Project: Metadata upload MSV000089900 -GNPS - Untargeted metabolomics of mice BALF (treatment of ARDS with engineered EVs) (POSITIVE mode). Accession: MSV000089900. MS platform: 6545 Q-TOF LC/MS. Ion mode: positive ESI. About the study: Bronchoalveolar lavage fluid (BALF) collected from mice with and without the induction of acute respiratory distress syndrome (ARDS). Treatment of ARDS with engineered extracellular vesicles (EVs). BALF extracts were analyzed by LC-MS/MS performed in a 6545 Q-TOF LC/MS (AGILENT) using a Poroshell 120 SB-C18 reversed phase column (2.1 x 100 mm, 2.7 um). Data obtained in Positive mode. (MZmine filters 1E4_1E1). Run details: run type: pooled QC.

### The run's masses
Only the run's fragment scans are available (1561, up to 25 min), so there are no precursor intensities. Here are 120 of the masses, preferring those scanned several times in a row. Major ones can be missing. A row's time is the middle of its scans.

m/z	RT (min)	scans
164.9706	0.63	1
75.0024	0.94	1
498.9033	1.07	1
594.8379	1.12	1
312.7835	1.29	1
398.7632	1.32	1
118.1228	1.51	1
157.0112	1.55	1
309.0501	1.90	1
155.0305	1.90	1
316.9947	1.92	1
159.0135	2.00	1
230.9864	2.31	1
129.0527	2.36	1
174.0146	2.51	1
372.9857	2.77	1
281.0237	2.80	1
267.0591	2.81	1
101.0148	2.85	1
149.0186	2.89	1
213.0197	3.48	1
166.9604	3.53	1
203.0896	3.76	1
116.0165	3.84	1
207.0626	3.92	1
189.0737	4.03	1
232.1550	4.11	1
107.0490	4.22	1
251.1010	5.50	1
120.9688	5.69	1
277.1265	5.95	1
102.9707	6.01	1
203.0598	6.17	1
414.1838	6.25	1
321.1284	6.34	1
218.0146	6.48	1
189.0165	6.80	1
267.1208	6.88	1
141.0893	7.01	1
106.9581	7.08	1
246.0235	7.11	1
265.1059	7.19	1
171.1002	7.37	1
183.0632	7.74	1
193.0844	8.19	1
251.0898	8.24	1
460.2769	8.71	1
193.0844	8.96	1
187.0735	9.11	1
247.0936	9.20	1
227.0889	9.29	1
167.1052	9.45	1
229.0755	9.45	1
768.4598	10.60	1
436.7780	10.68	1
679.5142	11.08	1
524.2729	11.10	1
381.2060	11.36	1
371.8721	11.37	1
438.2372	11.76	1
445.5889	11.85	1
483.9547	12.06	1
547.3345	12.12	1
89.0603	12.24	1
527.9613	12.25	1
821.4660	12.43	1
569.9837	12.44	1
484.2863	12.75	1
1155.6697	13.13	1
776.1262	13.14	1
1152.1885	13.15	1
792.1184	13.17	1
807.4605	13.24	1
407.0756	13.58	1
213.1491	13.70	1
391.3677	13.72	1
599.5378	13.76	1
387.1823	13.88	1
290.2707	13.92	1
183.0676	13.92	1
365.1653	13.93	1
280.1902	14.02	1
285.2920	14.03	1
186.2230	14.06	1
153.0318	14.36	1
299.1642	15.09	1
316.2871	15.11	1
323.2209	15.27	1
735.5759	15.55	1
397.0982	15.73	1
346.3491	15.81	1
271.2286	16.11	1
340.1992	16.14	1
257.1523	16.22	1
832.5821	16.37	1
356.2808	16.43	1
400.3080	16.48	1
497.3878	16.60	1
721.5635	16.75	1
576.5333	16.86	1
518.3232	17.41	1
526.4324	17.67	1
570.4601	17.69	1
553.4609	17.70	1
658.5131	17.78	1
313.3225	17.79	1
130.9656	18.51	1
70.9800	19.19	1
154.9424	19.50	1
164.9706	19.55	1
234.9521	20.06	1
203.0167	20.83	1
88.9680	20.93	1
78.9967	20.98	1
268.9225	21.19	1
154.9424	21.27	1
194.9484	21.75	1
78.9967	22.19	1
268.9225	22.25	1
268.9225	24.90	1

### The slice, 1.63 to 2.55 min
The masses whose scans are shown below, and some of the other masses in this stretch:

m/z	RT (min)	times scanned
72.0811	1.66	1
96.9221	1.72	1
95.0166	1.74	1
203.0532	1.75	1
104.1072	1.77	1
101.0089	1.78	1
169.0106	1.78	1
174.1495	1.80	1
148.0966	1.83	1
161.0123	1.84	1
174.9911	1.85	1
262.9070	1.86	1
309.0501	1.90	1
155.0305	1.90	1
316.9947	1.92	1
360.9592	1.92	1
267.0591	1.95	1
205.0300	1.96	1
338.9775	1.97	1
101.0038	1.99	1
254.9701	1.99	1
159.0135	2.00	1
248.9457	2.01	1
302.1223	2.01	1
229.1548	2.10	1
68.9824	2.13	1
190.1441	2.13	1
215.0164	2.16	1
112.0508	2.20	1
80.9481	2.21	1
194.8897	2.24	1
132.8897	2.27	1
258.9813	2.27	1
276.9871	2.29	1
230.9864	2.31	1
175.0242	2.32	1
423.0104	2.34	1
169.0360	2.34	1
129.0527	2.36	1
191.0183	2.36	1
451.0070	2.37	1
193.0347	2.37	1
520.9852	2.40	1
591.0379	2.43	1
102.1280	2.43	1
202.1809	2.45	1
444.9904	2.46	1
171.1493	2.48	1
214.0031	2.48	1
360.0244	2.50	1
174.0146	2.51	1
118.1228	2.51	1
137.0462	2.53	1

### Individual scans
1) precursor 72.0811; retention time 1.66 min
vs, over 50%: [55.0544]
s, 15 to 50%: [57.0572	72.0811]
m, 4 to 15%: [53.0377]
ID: Likely formula C4H9N ([M+H]+, ion C4H10N+). (p = 0.86).
Annotated peaks:
  55.0544 C4H7+
  72.0811 C4H10N+ (precursor)

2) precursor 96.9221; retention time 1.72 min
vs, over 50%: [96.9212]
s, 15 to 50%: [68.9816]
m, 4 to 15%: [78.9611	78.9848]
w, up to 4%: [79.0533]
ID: Reads as inorganic or metal-containing ion. (p = 0.80)

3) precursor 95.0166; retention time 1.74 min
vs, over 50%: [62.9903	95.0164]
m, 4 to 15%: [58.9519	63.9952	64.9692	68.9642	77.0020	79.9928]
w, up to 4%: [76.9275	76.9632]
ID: Ion formula probably C2H7O2S+. The call may need more than this one scan. (p = 0.82).
Structure candidates for C2H6O2S [M+H]+, most likely first:
  Methylsulfonylmethane, CS(C)(=O)=O 0.46
  methyl methanesulfinate, COS(C)=O 0.05
  something else 0.49
Annotated peaks:
  62.9903 CH3OS+
  64.9692 HO2S+
  95.0164 C2H7O2S+ (precursor)

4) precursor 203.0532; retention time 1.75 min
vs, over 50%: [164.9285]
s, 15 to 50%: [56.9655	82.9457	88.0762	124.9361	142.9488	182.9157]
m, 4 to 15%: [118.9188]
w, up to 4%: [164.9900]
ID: Reads as inorganic or metal-containing ion. (p = 0.80)

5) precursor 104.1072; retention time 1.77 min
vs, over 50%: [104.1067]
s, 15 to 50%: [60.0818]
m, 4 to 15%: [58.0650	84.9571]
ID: [M]+ of C5H14NO, probably Choline, C[N+](C)(C)CCO. (p = 0.83). Class: Organonitrogen compounds.
Structure candidates for C5H14NO [M]+, most likely first:
  Choline, C[N+](C)(C)CCO 0.83
  something else 0.17
Annotated peaks:
  58.0650 C3H8N+ dimethyliminium
  60.0818 C3H10N+ protonated trimethylamine
  104.1067 C5H14NO+ (precursor)

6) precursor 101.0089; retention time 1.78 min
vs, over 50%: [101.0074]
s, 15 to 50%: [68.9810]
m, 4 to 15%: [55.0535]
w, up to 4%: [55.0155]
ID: Reads as inorganic or metal-containing ion. A better scan would help confirm this. (p = 0.75)

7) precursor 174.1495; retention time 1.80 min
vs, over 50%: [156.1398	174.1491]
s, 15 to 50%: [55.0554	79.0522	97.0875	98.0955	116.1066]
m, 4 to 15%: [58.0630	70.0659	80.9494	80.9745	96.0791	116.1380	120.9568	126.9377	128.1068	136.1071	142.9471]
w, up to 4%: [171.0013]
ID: Likely formula C9H19NO2 ([M+H]+, ion C9H20NO2+). (p = 0.88).
Annotated peaks:
  55.0554 C4H7+
  70.0659 C4H8N+
  98.0955 C6H12N+
  116.1066 C6H14NO+
  128.1068 C7H14NO+
  156.1398 C9H18NO+
  174.1491 C9H20NO2+ (precursor)

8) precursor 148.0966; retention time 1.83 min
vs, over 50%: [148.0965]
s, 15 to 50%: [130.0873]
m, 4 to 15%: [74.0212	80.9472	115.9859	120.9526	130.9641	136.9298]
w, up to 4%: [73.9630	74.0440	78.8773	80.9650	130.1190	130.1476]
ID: The ion is C6H14NO3+. A better scan would help confirm this.

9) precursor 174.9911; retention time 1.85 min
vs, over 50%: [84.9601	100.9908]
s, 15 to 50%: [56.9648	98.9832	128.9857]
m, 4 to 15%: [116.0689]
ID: Reads as inorganic or metal-containing ion. (p = 0.80)

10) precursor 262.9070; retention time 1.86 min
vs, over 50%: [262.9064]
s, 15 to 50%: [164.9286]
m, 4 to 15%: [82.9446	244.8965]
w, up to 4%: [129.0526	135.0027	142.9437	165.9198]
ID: Reads as inorganic or metal-containing ion. (p = 0.80)

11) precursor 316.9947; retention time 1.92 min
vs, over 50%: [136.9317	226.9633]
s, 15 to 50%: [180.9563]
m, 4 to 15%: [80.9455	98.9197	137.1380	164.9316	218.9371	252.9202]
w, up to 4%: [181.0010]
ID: Reads as inorganic or metal-containing ion. (p = 0.80)

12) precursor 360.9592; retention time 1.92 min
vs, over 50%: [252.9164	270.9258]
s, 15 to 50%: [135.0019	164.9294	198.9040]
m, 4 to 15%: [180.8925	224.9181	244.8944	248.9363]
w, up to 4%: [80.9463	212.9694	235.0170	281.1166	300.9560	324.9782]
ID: Reads as inorganic or metal-containing ion. (p = 0.80)

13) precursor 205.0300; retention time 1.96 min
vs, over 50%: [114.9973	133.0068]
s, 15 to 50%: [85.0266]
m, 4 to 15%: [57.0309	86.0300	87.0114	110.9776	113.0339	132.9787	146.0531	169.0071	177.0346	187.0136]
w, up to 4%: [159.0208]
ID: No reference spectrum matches. Tentative formulas, best first: C6H9N2O4S+, score 0.34.

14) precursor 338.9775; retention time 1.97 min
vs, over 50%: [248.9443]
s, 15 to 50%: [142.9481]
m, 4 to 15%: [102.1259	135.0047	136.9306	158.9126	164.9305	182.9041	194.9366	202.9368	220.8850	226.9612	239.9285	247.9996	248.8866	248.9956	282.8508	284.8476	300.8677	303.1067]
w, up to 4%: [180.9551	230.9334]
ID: Reads as inorganic or metal-containing ion. (p = 0.80)

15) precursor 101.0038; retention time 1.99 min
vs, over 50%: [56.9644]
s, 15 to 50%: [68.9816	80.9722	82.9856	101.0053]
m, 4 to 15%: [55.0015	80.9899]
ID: Reads as inorganic or metal-containing ion. (p = 0.80)

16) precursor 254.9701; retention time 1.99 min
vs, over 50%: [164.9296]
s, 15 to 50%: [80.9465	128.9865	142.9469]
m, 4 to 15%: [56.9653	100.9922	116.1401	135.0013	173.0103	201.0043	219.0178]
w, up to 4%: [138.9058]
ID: Reads as inorganic or metal-containing ion. (p = 0.80)

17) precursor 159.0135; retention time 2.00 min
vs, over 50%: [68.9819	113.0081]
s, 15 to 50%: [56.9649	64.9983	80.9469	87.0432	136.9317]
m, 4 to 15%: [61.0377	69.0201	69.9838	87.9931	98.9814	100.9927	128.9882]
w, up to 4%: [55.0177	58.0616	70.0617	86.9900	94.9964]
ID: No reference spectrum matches. No confident formula. Precursor loses CH2O2 to 113.0081.

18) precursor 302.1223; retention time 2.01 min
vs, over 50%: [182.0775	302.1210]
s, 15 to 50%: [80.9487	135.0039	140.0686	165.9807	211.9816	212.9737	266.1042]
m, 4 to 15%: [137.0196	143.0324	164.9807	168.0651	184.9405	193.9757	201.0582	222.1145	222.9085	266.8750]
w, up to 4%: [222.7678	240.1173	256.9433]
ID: Ion formula probably C11H21NNaO7+.

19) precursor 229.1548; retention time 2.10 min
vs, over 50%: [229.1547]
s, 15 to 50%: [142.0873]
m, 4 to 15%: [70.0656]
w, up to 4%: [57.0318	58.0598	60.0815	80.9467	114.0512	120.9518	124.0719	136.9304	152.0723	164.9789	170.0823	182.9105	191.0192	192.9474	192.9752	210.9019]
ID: The ion is C11H21N2O3+. (p = 1.00). Class: Carboxylic acids and derivatives.
Annotated peaks:
  60.0815 C3H10N+
  70.0656 C4H8N+
  142.0873 C7H12NO2+
  170.0823 C8H12NO3+
  229.1547 C11H21N2O3+ (precursor)

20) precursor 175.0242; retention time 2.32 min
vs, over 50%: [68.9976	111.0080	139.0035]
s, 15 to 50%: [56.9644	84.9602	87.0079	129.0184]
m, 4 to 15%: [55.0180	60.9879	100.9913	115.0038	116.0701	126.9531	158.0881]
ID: The ion is C6H7O6+. (p = 1.00). Class: Carboxylic acids and derivatives.
Annotated peaks:
  55.0180 C3H3O+
  68.9976 C3HO2+
  87.0079 C3H3O3+
  111.0080 C5H3O3+
  115.0038 C4H3O4+
  129.0184 C5H5O4+

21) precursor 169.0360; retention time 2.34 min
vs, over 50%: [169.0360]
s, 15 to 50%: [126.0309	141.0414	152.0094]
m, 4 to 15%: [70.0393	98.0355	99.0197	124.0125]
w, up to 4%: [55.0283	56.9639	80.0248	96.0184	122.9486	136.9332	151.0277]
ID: Putatively Uric acid (C5H4N4O3, [M+H]+): O=c1[nH]c(=O)c2[nH]c(=O)[nH]c2[nH]1. (Organoheterocyclic compounds > Imidazopyrimidines).
Annotated peaks:
  96.0184 C3H2N3O+
  98.0355 C3H4N3O+
  126.0309 C4H4N3O2+
  141.0414 C4H5N4O2+
  169.0360 C5H5N4O3+ (precursor)

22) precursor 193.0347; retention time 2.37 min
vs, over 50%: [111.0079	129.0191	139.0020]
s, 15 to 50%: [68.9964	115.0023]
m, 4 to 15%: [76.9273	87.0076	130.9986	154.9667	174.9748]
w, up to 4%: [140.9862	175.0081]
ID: Level 2: Citric acid | C6H8O7 | [M+H]+ | OC(=O)CC(O)(CC(=O)O)C(=O)O. Belongs to Organic acids and derivatives / Carboxylic acids and derivatives.
Annotated peaks:
  68.9964 C3HO2+
  87.0076 C3H3O3+
  111.0079 C5H3O3+
  115.0023 C4H3O4+
  129.0191 C5H5O4+

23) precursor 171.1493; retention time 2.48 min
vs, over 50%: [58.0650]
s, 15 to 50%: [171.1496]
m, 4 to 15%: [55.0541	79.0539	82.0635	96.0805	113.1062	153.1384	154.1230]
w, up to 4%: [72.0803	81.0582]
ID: Likely formula C9H18N2O ([M+H]+, ion C9H19N2O+). (p = 0.97).
Structure candidates for C9H18N2O [M+H]+, most likely first:
  CC1(C)CC(=NO)CC(C)(C)N1 0.38
  something else 0.62
Annotated peaks:
  55.0541 C4H7+
  58.0650 C3H8N+
  79.0539 C6H7+
  96.0805 C6H10N+
  153.1384 C9H17N2+
  154.1230 C9H16NO+
  171.1496 C9H19N2O+ (precursor)

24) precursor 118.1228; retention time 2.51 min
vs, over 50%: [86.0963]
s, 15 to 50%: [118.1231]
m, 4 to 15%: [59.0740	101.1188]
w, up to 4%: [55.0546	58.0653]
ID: The ion is C6H16NO+. (p = 1.00).
Structure candidates for C6H15NO [M+H]+, most likely first:
  N,N-diethylethanamine oxide, CC[N+]([O-])(CC)CC 0.11
  something else 0.89
Annotated peaks:
  86.0963 C5H12N+
  118.1231 C6H16NO+ (precursor)

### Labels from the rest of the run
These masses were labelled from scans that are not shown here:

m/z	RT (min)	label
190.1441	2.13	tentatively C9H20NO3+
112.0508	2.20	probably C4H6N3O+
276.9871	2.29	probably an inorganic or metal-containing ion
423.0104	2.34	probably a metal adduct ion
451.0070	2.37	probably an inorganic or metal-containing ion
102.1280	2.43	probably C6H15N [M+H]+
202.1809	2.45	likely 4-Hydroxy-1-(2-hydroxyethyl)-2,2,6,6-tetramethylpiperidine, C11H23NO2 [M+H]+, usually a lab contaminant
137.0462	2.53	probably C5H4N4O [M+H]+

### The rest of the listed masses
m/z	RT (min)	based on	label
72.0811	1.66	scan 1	probably C4H9N [M+H]+
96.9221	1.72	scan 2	probably an inorganic or metal-containing ion
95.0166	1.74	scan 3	tentatively C2H7O2S+
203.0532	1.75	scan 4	probably an inorganic or metal-containing ion
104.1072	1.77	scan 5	likely Choline, C5H14NO [M]+
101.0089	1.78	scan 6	probably an inorganic or metal-containing ion
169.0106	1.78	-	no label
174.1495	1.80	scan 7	probably C9H19NO2 [M+H]+
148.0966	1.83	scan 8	probably C6H14NO3+
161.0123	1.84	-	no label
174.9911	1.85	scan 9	probably an inorganic or metal-containing ion
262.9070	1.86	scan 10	probably an inorganic or metal-containing ion
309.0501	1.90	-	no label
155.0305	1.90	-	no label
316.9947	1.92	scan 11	probably an inorganic or metal-containing ion
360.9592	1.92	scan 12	probably an inorganic or metal-containing ion
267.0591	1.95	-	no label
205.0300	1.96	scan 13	no label
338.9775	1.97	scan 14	probably an inorganic or metal-containing ion
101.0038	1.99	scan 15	probably an inorganic or metal-containing ion
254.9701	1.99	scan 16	probably an inorganic or metal-containing ion
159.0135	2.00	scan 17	no label
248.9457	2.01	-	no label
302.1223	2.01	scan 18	tentatively C11H21NNaO7+
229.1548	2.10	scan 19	C11H21N2O3+
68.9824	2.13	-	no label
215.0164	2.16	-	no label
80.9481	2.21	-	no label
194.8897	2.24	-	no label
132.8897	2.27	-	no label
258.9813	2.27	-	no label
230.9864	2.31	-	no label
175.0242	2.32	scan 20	C6H7O6+
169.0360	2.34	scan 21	putatively Uric acid, C5H4N4O3 [M+H]+
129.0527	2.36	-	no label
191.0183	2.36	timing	probably [M+Na]+ of the molecule that gives 169.0360 (putatively Uric acid)
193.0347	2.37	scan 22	putatively Citric acid, C6H8O7 [M+H]+
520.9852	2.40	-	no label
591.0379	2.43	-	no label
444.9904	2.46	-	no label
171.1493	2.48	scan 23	probably C9H18N2O [M+H]+
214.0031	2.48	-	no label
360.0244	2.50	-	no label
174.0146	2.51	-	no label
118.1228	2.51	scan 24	C6H16NO+

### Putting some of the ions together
- At 2.34 min, 2 masses probably come from one molecule, putatively Uric acid (C5H4N4O3): 169.0360 [M+H]+ and 191.0183 [M+Na]+.